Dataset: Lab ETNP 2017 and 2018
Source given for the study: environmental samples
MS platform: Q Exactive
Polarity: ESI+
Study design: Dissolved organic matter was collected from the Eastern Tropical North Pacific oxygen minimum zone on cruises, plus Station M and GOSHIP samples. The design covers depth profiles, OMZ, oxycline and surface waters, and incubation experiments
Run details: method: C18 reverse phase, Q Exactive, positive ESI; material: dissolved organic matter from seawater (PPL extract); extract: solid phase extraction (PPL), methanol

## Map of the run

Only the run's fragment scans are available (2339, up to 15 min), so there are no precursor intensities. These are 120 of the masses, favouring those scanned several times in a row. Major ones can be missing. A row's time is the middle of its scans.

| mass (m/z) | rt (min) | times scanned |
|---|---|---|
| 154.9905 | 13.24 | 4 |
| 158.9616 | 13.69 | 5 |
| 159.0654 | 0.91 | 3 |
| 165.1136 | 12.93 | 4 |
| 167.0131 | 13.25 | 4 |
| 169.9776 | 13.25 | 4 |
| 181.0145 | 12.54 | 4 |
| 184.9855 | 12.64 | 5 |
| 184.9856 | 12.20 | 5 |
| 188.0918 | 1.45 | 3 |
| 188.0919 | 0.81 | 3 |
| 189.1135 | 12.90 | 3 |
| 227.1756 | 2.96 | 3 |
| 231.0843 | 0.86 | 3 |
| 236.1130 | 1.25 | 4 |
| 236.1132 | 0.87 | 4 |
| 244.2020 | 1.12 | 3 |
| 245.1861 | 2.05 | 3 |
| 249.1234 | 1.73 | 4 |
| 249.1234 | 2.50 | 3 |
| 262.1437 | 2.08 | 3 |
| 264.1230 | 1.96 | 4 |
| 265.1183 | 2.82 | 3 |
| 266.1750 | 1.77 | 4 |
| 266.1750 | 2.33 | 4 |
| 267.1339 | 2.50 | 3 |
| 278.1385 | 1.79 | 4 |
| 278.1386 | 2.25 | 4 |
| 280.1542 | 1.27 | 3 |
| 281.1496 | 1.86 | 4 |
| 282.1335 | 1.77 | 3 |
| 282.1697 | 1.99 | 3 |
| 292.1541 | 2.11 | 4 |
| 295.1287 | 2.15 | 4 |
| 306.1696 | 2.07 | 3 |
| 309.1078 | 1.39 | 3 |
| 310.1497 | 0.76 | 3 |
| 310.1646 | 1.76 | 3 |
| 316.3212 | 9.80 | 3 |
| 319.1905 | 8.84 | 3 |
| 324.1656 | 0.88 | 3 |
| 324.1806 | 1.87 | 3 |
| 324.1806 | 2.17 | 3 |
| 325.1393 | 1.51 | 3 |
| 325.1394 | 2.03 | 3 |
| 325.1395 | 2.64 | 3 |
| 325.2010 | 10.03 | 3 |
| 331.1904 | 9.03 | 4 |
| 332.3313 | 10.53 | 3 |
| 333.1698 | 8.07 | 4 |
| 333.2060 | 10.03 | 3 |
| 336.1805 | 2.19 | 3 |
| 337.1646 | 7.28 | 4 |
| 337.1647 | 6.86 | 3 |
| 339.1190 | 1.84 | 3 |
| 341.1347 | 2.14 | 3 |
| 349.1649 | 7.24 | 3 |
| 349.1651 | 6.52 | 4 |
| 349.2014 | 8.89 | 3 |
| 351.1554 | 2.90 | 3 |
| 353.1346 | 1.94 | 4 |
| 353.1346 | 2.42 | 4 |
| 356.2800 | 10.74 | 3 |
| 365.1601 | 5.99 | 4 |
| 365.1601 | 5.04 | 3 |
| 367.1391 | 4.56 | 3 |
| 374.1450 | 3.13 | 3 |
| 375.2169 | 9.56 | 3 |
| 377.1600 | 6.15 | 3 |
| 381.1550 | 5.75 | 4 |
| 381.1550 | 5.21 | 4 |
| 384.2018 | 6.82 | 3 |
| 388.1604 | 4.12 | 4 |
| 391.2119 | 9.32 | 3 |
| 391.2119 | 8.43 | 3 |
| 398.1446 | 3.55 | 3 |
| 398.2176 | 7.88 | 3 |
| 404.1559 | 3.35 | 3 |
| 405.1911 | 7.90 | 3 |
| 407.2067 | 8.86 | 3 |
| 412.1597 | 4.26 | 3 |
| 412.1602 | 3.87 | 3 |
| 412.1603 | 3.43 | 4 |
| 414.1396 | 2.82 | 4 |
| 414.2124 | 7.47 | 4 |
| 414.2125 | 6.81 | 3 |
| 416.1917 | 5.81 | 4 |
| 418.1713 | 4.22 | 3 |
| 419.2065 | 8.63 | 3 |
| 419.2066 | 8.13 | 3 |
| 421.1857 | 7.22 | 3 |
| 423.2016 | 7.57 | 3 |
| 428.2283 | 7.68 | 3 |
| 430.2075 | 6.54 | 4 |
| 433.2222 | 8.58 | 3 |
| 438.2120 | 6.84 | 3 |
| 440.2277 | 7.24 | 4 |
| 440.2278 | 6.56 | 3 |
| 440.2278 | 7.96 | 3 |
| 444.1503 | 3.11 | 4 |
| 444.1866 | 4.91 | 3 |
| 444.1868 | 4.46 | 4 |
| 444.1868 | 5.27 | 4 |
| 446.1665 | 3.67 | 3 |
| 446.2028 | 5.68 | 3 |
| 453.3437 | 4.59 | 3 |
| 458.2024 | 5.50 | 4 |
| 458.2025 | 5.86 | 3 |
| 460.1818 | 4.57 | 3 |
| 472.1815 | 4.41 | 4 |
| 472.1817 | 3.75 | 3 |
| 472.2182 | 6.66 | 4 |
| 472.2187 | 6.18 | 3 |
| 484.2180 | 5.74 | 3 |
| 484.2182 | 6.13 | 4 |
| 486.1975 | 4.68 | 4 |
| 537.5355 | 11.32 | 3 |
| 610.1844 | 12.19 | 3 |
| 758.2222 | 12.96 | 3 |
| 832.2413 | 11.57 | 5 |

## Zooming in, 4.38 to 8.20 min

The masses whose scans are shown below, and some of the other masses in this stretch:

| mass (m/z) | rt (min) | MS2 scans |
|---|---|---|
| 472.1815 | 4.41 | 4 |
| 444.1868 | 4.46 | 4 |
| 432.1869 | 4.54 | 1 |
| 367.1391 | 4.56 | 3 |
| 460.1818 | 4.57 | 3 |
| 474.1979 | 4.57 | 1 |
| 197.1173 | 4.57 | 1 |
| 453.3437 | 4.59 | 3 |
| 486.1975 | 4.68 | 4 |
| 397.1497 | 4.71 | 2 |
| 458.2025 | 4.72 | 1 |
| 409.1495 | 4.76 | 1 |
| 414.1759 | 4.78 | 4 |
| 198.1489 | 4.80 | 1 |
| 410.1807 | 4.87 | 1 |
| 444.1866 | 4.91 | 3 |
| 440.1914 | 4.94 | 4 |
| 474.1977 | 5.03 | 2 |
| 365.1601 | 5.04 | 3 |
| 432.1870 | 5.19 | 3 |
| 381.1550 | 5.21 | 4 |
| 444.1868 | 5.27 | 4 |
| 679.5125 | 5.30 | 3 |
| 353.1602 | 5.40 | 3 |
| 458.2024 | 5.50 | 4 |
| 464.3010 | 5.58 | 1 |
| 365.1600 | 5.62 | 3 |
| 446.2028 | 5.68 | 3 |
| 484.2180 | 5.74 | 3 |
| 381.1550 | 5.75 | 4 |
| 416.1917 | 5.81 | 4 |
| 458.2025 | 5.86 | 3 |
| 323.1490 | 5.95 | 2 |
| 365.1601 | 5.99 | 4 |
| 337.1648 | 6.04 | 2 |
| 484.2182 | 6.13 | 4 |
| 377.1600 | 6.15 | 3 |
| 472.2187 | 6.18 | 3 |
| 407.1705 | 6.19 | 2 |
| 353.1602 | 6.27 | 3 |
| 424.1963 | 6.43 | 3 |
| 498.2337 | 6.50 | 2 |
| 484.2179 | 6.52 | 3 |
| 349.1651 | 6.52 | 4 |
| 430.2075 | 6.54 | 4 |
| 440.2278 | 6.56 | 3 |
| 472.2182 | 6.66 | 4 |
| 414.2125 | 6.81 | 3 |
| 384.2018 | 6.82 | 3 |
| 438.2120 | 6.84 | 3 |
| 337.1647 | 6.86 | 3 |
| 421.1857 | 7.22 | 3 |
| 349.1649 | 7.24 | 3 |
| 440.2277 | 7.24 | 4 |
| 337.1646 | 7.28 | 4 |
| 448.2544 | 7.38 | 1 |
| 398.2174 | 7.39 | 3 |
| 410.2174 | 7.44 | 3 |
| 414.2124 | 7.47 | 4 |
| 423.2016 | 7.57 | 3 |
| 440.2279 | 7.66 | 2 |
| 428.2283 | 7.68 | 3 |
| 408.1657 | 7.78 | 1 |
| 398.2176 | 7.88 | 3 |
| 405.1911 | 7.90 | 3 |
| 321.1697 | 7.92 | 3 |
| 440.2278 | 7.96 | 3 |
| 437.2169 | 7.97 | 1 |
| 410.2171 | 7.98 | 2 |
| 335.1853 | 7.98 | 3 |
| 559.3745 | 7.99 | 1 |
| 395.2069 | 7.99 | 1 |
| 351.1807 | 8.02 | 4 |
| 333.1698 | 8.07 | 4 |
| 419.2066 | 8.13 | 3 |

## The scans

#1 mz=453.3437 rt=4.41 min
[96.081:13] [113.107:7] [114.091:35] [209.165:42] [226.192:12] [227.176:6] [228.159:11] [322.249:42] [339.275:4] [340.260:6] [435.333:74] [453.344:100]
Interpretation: Ion formula C24H45N4O4+; adduct and structure open. Confidence 0.99. Class: Lactams.

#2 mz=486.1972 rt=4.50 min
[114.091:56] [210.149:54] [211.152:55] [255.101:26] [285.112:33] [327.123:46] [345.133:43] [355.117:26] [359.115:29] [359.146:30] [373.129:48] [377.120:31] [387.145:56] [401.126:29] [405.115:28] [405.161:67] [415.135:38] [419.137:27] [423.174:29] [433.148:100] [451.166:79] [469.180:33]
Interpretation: Ion formula C22H32NO11+; adduct and structure open. Confidence 1.00.

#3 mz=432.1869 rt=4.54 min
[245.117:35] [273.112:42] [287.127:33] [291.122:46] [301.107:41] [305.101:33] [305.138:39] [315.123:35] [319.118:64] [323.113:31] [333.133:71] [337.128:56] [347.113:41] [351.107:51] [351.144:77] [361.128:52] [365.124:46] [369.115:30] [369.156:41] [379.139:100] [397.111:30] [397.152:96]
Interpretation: C19H30NO10+; most likely C19H26O10 as [M+NH4]+. No structure assigned. Confidence 0.92.

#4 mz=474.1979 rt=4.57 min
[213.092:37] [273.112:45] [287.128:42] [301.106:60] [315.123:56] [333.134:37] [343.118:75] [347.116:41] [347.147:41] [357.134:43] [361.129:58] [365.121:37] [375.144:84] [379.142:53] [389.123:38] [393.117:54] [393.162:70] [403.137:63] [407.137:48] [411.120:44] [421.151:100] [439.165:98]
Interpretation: Ion formula C21H32NO11+; adduct and structure open. Confidence 0.91.

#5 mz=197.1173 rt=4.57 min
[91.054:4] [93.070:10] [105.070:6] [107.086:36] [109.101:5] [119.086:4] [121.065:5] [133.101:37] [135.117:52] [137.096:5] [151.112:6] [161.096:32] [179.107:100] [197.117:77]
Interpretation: C11H16O3, seen as [M+H]+. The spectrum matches Loliolide, C1=C2C(C)(C)CC(O)CC2(C)OC1=O (MSI level 2). A positional isomer or stereoisomer could give the same spectrum. (Benzofurans)

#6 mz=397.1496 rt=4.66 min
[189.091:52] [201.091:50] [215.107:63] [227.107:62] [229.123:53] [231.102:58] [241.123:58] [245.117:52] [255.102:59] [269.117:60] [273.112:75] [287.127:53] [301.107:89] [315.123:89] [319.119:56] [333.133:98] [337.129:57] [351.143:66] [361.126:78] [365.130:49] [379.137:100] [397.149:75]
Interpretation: Ion formula C19H25O9+; adduct and structure open. Confidence 0.99.

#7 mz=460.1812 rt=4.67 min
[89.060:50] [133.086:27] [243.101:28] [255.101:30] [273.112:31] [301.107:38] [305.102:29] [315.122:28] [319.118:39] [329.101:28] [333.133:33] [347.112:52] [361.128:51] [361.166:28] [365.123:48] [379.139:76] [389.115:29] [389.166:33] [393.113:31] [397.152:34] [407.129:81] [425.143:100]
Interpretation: C20H30NO11+; most likely C20H26O11 as [M+NH4]+. No structure assigned. Confidence 0.95.

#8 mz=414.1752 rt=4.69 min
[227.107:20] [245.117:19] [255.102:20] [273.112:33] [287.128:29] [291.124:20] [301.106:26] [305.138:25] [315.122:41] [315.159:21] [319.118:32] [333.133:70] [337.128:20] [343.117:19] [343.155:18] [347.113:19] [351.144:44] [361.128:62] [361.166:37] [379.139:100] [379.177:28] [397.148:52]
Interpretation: C19H28NO9+; most likely C19H24O9 as [M+NH4]+. No structure assigned. Confidence 0.99.

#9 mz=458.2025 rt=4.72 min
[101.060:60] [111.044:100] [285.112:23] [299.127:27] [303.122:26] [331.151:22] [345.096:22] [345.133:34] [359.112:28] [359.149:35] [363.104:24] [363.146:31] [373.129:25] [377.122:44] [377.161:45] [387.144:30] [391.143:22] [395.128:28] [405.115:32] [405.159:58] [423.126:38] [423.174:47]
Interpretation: Ion formula C21H32NO10+; adduct and structure open. Another ion of the same compound would help confirm this. Confidence 0.97.

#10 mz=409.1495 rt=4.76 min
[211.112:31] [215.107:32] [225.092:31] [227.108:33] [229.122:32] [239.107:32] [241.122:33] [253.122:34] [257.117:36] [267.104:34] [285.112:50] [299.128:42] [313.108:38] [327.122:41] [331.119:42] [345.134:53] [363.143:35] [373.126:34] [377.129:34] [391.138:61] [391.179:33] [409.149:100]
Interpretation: Ion formula C20H25O9+; adduct and structure open. Confidence 1.00.

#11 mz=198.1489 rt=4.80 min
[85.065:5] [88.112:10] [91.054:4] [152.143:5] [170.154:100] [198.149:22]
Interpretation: Ion formula C11H20NO2+; adduct and structure open. Confidence 1.00.

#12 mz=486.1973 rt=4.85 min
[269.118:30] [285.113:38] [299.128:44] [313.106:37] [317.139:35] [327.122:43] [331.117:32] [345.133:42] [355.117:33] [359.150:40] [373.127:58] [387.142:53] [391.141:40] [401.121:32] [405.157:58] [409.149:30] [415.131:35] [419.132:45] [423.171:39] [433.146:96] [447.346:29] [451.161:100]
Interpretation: C22H32NO11+; most likely C22H28O11 as [M+NH4]+. No structure assigned. Confidence 0.95.

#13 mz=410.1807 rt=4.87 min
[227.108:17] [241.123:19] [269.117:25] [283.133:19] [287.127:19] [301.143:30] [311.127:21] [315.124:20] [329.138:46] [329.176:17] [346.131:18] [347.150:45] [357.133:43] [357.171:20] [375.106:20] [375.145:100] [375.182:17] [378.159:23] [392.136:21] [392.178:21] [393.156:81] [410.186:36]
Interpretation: C20H28NO8+; most likely C20H24O8 as [M+NH4]+. No structure assigned. Confidence 0.95.

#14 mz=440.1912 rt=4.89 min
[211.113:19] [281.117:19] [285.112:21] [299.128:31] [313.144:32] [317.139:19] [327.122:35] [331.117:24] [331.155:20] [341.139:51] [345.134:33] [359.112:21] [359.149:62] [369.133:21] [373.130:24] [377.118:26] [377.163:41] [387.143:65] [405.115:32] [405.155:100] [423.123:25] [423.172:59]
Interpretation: C21H30NO9+; most likely C21H26O9 as [M+NH4]+. No structure assigned. Confidence 0.95.

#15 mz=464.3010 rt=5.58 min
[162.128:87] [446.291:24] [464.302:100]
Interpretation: Ion formula C26H42NO6+; adduct and structure open. Confidence 1.00.

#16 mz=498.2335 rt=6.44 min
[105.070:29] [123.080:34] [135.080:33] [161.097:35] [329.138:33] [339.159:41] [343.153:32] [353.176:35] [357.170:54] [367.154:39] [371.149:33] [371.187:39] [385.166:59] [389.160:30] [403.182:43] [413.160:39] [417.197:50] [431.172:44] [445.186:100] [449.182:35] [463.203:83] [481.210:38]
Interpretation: Ion formula C24H36NO10+; adduct and structure open. Confidence 1.00.

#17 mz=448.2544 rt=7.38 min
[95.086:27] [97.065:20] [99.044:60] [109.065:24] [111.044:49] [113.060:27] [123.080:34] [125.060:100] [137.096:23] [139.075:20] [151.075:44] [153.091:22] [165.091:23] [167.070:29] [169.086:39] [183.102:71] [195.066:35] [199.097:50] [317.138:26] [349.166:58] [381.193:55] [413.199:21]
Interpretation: C21H38NO9+; most likely C21H34O9 as [M+NH4]+. No structure assigned. Confidence 0.98.

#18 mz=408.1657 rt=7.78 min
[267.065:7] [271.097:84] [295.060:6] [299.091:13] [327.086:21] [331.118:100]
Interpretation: C20H26NO8+; most likely C20H22O8 as [M+NH4]+. No structure assigned. Confidence 0.96.

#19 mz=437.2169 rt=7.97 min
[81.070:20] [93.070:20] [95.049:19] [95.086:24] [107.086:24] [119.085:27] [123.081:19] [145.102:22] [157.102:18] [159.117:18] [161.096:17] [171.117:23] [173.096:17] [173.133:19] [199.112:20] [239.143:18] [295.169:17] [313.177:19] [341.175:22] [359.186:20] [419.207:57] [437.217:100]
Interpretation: Ion formula C23H33O8+; adduct and structure open. Confidence 0.98.

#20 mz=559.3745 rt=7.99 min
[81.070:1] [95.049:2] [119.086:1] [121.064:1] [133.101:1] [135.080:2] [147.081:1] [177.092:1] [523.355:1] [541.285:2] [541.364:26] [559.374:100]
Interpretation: Losses from the precursor: H2O to 541.364. Ion formula probably C32H51N2O6+. Confidence 0.71.

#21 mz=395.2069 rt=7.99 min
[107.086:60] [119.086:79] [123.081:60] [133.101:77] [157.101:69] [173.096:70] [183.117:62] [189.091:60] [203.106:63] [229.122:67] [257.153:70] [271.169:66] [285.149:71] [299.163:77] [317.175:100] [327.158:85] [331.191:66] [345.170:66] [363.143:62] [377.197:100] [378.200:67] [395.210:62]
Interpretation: C21H31O7+; most likely C21H30O7 as [M+H]+. No structure assigned. Confidence 0.91.

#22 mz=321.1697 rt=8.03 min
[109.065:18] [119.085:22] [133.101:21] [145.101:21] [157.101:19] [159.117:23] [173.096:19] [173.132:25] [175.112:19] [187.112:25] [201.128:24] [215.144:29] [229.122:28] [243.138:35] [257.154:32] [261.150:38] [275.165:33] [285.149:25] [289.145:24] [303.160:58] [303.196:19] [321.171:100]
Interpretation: Ion formula C18H25O5+; adduct and structure open. Confidence 1.00.

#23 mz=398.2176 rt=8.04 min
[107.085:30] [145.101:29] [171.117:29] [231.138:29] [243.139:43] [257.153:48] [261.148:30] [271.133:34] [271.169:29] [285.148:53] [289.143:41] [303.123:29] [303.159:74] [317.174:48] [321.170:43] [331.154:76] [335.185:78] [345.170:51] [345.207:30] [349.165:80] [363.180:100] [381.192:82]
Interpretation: C20H32NO7+; most likely C20H28O7 as [M+NH4]+. No structure assigned. Confidence 0.97.

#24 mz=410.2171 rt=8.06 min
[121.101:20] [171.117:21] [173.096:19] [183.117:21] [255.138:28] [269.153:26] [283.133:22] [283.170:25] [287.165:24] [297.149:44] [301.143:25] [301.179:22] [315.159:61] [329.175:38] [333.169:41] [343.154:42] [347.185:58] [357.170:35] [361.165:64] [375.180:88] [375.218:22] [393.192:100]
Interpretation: C21H32NO7+; most likely C21H28O7 as [M+NH4]+. No structure assigned. Confidence 0.94.

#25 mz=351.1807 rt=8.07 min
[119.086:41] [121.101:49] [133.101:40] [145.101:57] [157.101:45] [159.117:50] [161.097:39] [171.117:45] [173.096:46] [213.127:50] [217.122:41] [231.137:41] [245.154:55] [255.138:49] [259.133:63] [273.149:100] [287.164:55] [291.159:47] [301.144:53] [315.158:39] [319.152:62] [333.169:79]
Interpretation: Ion formula C19H27O6+; adduct and structure open. Confidence 1.00.

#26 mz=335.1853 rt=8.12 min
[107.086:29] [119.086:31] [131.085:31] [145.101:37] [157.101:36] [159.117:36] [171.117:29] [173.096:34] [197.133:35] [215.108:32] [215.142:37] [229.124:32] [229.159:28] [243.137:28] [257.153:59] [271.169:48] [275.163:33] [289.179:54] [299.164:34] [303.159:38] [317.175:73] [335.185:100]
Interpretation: Ion formula C19H27O5+; adduct and structure open. Confidence 1.00.

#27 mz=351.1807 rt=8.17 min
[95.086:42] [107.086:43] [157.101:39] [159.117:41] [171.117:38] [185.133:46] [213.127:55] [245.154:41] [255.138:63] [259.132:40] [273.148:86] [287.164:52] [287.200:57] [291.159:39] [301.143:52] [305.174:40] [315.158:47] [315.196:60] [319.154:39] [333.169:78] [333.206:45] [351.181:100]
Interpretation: C19H27O6+; most likely C19H26O6 as [M+H]+. No structure assigned. Confidence 0.87.

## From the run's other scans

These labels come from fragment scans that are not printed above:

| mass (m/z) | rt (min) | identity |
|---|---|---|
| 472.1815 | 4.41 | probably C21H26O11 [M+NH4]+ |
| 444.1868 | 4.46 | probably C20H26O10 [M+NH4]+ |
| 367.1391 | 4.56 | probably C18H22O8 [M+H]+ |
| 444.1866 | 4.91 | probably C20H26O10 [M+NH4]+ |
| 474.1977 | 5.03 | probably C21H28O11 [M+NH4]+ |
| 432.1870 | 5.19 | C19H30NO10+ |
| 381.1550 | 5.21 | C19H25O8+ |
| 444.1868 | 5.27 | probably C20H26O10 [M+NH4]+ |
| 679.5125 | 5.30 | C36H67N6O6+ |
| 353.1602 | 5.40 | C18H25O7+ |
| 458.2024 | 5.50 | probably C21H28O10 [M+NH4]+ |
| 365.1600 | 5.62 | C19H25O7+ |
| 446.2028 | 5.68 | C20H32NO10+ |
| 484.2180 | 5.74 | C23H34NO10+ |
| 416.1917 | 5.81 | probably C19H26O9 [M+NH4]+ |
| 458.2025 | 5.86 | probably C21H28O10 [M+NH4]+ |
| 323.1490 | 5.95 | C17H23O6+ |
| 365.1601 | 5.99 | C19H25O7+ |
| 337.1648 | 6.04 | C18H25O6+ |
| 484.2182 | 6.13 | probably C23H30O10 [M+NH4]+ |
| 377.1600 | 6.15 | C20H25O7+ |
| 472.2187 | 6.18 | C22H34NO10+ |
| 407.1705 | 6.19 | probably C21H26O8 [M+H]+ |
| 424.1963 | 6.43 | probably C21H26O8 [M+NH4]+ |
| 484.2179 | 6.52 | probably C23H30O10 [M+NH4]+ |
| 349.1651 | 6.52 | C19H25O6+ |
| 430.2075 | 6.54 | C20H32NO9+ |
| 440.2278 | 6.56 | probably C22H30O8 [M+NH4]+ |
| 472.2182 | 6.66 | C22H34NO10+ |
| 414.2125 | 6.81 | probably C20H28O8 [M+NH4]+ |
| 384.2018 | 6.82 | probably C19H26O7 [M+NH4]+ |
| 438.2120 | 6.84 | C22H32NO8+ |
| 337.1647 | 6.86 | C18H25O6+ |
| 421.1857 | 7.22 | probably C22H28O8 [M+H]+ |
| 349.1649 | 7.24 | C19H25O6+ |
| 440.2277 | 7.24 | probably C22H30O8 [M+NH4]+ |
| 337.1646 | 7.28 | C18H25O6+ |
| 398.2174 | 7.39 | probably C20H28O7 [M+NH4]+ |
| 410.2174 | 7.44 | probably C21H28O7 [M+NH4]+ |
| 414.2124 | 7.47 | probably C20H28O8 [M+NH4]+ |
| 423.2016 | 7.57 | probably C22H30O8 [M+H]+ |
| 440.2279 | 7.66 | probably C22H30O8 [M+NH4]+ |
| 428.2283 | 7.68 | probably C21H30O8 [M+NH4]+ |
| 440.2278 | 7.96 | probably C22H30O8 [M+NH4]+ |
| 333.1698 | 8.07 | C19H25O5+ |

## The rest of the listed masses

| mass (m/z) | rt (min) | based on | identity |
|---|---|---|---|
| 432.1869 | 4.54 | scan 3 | probably C19H26O10 [M+NH4]+ |
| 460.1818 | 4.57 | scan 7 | probably C20H26O11 [M+NH4]+ |
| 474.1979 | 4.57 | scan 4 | C21H32NO11+ |
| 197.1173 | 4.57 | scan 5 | putatively Loliolide, C11H16O3 [M+H]+ |
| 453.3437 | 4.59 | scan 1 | C24H45N4O4+ |
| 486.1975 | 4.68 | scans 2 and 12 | probably C22H28O11 [M+NH4]+ |
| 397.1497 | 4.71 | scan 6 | C19H25O9+ |
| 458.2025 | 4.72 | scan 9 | probably C21H32NO10+ |
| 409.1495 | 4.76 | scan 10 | C20H25O9+ |
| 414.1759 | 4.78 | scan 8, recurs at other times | probably C19H24O9 [M+NH4]+ (perhaps background, or a peak's tail) |
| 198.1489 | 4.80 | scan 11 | C11H20NO2+ |
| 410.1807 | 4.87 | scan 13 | probably C20H24O8 [M+NH4]+ |
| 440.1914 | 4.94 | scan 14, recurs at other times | probably C21H26O9 [M+NH4]+ (perhaps background, or a peak's tail) |
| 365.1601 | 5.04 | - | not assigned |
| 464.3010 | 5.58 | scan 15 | C26H42NO6+ |
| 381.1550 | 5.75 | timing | probably [M+H-H2O]+ of the molecule that gives 416.1917 (C19H26O9) |
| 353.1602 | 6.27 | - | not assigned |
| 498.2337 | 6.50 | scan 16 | C24H36NO10+ |
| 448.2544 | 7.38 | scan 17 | probably C21H34O9 [M+NH4]+ |
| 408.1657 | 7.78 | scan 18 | probably C20H22O8 [M+NH4]+ |
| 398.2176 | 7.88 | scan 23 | probably C20H28O7 [M+NH4]+ |
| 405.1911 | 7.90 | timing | probably [M+H-H2O]+ of the molecule that gives 440.2278 (C22H30O8) |
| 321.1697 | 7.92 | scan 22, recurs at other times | C18H25O5+ (perhaps background, or a peak's tail) |
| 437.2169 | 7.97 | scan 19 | C23H33O8+ |
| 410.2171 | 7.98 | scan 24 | probably C21H28O7 [M+NH4]+ |
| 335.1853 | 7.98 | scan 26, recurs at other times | C19H27O5+ (perhaps background, or a peak's tail) |
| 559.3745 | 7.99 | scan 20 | tentatively C32H51N2O6+ |
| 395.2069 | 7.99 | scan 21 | probably C21H30O7 [M+H]+ |
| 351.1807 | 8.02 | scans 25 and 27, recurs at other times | probably C19H26O6 [M+H]+ (perhaps background, or a peak's tail) |
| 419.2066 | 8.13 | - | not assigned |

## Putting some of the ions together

- At 5.81 min, 2 masses probably come from one molecule, C19H26O9: 416.1917 [M+NH4]+ and 381.1550 [M+H-H2O]+.
- At 7.96 min, 2 masses probably come from one molecule, C22H30O8: 440.2278 [M+NH4]+ and 405.1911 [M+H-H2O]+.